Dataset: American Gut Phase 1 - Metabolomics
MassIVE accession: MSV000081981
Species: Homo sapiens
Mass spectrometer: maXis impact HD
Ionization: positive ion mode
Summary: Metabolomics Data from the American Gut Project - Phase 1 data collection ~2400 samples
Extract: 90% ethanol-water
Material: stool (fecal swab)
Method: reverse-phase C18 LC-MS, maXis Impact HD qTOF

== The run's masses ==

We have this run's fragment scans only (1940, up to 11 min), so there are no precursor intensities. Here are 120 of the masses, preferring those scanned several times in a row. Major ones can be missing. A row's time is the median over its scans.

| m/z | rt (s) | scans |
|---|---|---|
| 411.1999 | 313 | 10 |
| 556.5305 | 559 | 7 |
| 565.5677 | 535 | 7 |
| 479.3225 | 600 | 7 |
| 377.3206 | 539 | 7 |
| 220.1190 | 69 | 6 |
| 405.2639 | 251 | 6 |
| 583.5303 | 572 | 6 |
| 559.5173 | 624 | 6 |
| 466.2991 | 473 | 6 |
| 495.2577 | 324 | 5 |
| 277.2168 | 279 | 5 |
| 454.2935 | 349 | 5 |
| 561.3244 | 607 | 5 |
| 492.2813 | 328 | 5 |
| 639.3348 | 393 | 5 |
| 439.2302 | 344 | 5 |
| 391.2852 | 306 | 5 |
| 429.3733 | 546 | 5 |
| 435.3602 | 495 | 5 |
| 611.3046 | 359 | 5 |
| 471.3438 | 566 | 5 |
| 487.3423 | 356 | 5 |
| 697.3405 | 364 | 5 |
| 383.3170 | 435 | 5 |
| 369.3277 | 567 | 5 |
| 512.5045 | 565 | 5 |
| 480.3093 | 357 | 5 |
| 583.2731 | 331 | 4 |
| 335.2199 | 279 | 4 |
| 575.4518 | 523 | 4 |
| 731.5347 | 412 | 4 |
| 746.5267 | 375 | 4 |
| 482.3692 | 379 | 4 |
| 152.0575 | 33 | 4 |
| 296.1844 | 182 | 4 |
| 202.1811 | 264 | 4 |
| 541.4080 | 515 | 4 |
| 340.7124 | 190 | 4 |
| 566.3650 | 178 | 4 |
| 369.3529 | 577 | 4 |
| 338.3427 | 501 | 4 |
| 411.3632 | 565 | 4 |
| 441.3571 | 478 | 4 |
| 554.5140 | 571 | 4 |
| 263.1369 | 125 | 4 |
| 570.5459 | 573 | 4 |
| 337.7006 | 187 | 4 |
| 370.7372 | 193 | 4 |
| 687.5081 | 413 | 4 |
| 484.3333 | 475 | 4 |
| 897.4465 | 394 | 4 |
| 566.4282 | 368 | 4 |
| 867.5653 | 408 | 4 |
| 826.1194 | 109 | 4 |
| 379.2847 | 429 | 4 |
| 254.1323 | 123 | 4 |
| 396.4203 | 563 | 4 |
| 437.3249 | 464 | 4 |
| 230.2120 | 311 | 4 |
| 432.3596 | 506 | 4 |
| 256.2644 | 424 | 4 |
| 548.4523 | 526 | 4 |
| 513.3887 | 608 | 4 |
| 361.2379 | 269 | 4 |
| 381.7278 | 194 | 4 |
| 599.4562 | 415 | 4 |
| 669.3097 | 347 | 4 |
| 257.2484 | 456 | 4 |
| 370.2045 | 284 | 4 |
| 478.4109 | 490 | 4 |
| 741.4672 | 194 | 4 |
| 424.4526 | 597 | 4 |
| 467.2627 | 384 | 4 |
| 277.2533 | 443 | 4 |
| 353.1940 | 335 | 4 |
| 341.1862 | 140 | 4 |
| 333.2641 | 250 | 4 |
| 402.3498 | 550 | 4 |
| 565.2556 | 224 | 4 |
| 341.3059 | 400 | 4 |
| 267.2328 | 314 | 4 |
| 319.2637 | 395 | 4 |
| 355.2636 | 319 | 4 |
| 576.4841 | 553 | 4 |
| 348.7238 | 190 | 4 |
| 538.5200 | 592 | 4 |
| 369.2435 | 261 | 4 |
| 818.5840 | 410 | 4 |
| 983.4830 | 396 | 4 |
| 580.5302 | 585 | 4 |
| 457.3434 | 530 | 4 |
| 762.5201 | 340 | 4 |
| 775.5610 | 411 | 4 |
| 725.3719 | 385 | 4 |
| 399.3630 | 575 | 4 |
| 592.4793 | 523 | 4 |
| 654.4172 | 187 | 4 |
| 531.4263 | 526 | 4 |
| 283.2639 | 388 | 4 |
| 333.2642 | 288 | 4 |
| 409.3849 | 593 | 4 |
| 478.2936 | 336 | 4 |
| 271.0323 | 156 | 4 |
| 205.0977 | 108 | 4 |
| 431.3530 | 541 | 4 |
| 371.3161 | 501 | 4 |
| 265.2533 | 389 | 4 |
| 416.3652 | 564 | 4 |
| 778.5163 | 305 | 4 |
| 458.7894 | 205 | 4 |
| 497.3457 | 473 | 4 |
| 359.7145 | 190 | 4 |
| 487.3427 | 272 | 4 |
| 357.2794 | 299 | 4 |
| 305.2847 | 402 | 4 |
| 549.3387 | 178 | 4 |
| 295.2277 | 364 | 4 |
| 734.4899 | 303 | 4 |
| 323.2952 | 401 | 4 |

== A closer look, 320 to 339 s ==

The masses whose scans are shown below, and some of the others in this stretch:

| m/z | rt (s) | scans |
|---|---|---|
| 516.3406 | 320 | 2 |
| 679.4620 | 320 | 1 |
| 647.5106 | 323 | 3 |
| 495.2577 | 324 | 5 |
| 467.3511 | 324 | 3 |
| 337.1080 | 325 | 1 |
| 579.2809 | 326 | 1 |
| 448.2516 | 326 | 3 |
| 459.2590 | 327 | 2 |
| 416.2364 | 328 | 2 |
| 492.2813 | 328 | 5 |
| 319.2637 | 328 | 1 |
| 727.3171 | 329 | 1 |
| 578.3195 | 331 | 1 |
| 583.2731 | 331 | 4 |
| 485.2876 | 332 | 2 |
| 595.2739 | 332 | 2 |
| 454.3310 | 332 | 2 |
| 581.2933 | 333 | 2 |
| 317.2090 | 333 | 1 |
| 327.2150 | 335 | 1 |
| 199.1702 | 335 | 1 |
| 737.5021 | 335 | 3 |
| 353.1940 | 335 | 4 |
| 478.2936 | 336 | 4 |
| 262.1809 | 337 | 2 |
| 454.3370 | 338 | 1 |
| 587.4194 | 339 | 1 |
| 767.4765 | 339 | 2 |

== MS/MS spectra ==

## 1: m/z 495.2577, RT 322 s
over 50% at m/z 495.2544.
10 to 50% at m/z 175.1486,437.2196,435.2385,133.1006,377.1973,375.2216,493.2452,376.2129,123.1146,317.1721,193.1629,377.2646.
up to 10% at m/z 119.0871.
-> Precursor loses C2H4O2 to 435.2385.

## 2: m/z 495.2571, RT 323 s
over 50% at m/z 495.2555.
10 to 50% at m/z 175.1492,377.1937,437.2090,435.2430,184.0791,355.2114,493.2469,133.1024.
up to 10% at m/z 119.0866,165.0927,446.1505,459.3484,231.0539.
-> Ion formula probably C24H40NaO9+.

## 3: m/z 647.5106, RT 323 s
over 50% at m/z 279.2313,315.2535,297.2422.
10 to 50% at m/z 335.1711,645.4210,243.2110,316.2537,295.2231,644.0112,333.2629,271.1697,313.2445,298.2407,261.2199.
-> Ion formula probably C36H71O9+. A better scan would help confirm this.

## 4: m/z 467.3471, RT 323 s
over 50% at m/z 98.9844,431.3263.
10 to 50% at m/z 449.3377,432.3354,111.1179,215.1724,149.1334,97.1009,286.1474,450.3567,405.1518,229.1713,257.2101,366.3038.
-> Precursor loses H2O to 449.3377, 2 H2O to 431.3263. Small ions: 149.1334 C11H17+, 111.1179 C8H15+, 97.1009 C7H13+.

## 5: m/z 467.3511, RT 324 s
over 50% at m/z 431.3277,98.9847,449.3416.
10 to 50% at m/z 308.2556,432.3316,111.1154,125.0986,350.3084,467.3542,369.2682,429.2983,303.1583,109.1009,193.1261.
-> Ion formula probably C31H47O3+. A better scan would help confirm this. Much of the strong signal is not assigned to this ion.

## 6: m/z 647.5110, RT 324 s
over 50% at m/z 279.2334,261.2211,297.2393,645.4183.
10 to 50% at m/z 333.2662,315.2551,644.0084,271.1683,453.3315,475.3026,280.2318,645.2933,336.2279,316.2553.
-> Ion formula probably C36H71O9+.

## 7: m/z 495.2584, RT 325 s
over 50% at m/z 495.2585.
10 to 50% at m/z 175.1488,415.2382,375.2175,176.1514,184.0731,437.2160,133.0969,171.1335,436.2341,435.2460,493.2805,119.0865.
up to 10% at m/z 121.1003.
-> Small ions: 133.0969 C5H13N2O2+, 119.0865 C9H11+.

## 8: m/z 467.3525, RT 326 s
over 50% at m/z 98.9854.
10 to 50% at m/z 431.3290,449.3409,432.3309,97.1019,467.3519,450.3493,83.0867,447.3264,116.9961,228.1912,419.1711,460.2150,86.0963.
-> Small ions: 97.1019 C7H13+, 86.0963 C5H12N+.

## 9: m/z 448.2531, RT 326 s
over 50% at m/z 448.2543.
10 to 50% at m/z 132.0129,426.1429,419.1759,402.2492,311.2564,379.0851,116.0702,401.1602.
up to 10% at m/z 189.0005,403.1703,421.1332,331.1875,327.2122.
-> Precursor loses CH2O2 to 402.2492.

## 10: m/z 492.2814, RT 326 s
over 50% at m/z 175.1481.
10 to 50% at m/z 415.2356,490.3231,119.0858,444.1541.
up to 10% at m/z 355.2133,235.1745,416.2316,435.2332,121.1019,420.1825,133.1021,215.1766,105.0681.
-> Ion C23H42NO10+, likely [M+NH4]+ of C23H38O10; structure open. Estimated probability 0.79. Likely class: Carboxylic acids and derivatives.
Ranked candidates for C23H38O10 [M+NH4]+:
(4,6,7,9-tetraacetyloxy-5-propyldecan-2-yl) acetate, CCCC(C(CC(C)OC(C)=O)OC(C)=O)C(OC(C)=O)C(CC(C)OC(C)=O)OC(C)=O 0.09
CCCC(CC(CC(CC(CC(C)OC(C)=O)OC(C)=O)OC(C)=O)OC(C)=O)OC(C)=O (in silico) 0.05
none of these 0.86
Fragment ions:
415.2356 C21H35O8+ (C2H7NO2 lost)
355.2133 C19H31O6+ (C4H11NO4 lost)
175.1481 C13H19+
133.1021 C10H13+
121.1019 C9H13+
119.0858 C9H11+

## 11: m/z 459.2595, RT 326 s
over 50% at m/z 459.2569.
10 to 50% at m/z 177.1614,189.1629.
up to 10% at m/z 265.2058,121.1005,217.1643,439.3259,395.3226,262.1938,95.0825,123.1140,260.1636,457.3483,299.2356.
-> Unknown.

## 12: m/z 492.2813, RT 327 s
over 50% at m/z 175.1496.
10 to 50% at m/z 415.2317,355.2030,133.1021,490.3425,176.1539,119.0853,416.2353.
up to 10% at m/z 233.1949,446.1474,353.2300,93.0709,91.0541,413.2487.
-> Ion C23H42NO10+, likely [M+NH4]+ of C23H38O10; structure open. A better scan would help confirm this. Estimated probability 0.87.
Fragment ions:
175.1496 C13H19+
133.1021 C10H13+
119.0853 C9H11+
93.0709 C7H9+
91.0541 C7H7+

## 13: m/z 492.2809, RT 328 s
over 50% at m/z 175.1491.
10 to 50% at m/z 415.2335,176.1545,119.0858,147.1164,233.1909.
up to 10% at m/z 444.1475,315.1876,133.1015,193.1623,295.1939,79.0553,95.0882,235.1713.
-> Ion C23H42NO10+, likely [M+NH4]+ of C23H38O10; structure open. A better scan would help confirm this. Estimated probability 0.87.
Fragment ions:
415.2335 C21H35O8+ (C2H7NO2 lost)
233.1909 C16H25O+
175.1491 C13H19+
133.1015 C10H13+
119.0858 C9H11+
79.0553 C6H7+

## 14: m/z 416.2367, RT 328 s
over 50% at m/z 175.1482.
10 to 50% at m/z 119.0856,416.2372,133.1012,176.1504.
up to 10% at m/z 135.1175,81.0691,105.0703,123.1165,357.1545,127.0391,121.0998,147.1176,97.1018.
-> Ion formula probably C23H34N3O2S+. Estimated probability 0.62.
Fragment ions:
416.2372 C23H34N3O2S+ (precursor)
175.1482 C13H19+
147.1176 C11H15+
135.1175 C10H15+
133.1012 C10H13+
123.1165 C9H15+
119.0856 C9H11+
105.0703 C8H9+
97.1018 C7H13+

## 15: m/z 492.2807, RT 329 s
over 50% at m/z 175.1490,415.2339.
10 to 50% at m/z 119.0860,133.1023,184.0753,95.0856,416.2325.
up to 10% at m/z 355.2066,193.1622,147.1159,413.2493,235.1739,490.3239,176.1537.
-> Ion C23H42NO10+, likely [M+NH4]+ of C23H38O10; structure open. Estimated probability 0.82. Likely class: Carboxylic acids and derivatives.
Ranked candidates for C23H38O10 [M+NH4]+:
(4,6,7,9-tetraacetyloxy-5-propyldecan-2-yl) acetate, CCCC(C(CC(C)OC(C)=O)OC(C)=O)C(OC(C)=O)C(CC(C)OC(C)=O)OC(C)=O 0.09
CCCC(CC(CC(CC(CC(C)OC(C)=O)OC(C)=O)OC(C)=O)OC(C)=O)OC(C)=O (in silico) 0.05
none of these 0.86
Fragment ions:
415.2339 C21H35O8+ (C2H7NO2 lost)
175.1490 C13H19+
133.1023 C10H13+
119.0860 C9H11+
95.0856 C7H11+

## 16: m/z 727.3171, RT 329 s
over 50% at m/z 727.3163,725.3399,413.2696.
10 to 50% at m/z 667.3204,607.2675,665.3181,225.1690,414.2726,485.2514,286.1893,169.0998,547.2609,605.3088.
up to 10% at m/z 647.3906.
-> Ion formula probably C33H52NaO16+. A better scan would help confirm this.

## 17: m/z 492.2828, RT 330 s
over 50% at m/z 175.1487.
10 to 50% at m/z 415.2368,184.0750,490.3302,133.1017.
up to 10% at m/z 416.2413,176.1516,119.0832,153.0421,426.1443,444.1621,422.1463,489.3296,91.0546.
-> Ion C23H42NO10+, likely [M+NH4]+ of C23H38O10; structure open. A better scan would help confirm this. Estimated probability 0.87.
Fragment ions:
175.1487 C13H19+
133.1017 C10H13+
91.0546 C7H7+

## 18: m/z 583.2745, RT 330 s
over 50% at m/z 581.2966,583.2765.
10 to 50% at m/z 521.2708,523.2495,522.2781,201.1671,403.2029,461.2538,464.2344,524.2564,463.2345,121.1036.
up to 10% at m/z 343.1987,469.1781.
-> Ion formula probably C27H44NaO12+. A better scan would help confirm this.

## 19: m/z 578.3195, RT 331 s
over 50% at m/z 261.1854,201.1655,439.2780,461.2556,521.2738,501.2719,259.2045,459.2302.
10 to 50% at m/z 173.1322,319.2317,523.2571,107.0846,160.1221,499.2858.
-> Ion formula probably C27H48NO12+. A better scan would help confirm this.

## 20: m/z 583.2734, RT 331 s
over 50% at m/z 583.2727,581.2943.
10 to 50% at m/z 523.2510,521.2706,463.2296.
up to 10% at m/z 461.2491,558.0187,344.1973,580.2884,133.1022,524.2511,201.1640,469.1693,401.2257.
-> Ion formula probably C27H44NaO12+. A better scan would help confirm this.

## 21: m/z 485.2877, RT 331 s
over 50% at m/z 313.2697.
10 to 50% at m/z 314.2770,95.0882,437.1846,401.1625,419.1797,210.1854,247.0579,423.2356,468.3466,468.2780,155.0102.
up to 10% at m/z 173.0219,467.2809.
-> Ion formula probably C22H46O9P+.

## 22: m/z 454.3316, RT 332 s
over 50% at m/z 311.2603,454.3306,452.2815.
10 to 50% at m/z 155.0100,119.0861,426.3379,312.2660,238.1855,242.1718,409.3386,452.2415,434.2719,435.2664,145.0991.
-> Precursor loses CO to 426.3379. Small ions: 119.0861 C9H11+.

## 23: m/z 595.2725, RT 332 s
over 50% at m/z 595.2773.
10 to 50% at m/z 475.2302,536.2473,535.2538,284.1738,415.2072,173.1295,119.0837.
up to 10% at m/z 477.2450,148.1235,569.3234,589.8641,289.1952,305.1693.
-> Ion formula probably C28H44NaO12+. A better scan would help confirm this.

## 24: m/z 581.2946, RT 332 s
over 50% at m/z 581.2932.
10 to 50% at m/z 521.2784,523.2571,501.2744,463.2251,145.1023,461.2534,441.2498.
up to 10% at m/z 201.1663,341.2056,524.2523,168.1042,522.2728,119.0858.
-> Ion formula probably C28H46NaO11+. A better scan would help confirm this.

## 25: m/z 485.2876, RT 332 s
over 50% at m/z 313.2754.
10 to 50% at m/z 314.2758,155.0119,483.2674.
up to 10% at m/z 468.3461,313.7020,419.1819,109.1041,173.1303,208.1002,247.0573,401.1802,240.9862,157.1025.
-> Likely the lipid LPG 16:0 (C22H45O9P, [M+H]+). Estimated probability 0.75.
Fragment ions:
313.2754 C19H37O3+ (C3H9O6P lost)
157.1025 C12H13+
155.0119 C3H8O5P+

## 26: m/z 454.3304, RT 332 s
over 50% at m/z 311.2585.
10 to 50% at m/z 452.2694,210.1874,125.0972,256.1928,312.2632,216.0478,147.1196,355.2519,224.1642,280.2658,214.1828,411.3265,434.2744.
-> Precursor loses HNCO to 411.3265. Small ions: 125.0972 C8H13O+.

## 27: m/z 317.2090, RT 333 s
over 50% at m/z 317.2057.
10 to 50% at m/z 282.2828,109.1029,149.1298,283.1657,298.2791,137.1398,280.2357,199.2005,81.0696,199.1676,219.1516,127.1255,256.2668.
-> Small ions: 81.0696 C6H9+.

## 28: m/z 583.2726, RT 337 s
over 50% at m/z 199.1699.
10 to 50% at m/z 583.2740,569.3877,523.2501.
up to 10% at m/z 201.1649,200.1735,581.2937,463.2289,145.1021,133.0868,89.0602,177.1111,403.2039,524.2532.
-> Ion formula probably C27H44NaO12+. A better scan would help confirm this. Estimated probability 0.86.
Fragment ions:
583.2740 C27H44NaO12+ (precursor)
201.1649 C15H21+
199.1699 C12H23O2+
145.1021 C11H13+
133.0868 C6H13O3+

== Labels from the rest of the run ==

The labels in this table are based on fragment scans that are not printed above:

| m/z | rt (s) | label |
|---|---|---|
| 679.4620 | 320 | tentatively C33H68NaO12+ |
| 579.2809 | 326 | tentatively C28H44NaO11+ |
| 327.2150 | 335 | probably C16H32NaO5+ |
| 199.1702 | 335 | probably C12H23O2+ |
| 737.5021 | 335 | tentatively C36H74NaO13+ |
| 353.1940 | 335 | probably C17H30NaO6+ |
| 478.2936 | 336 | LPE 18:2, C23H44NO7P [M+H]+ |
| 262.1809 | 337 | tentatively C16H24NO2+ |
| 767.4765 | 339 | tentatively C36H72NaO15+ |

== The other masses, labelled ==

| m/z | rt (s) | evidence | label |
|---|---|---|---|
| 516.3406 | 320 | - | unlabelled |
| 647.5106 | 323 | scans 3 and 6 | tentatively C36H71O9+ |
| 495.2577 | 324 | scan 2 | tentatively C24H40NaO9+ |
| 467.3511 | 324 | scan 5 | tentatively C31H47O3+ (the spectrum may be mixed) |
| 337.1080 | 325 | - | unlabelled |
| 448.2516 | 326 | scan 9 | unlabelled |
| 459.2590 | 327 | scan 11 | unlabelled |
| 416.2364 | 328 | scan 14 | tentatively C23H34N3O2S+ |
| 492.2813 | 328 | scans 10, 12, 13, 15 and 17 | probably C23H38O10 [M+NH4]+ |
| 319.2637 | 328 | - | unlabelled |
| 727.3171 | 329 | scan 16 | tentatively C33H52NaO16+ |
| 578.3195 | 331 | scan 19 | tentatively C27H48NO12+ |
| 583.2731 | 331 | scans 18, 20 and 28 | tentatively C27H44NaO12+ |
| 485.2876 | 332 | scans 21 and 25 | likely LPG 16:0, C22H45O9P [M+H]+ |
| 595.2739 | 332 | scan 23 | tentatively C28H44NaO12+ |
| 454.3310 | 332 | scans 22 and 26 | unlabelled |
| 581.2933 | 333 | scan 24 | tentatively C28H46NaO11+ |
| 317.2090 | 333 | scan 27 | unlabelled |
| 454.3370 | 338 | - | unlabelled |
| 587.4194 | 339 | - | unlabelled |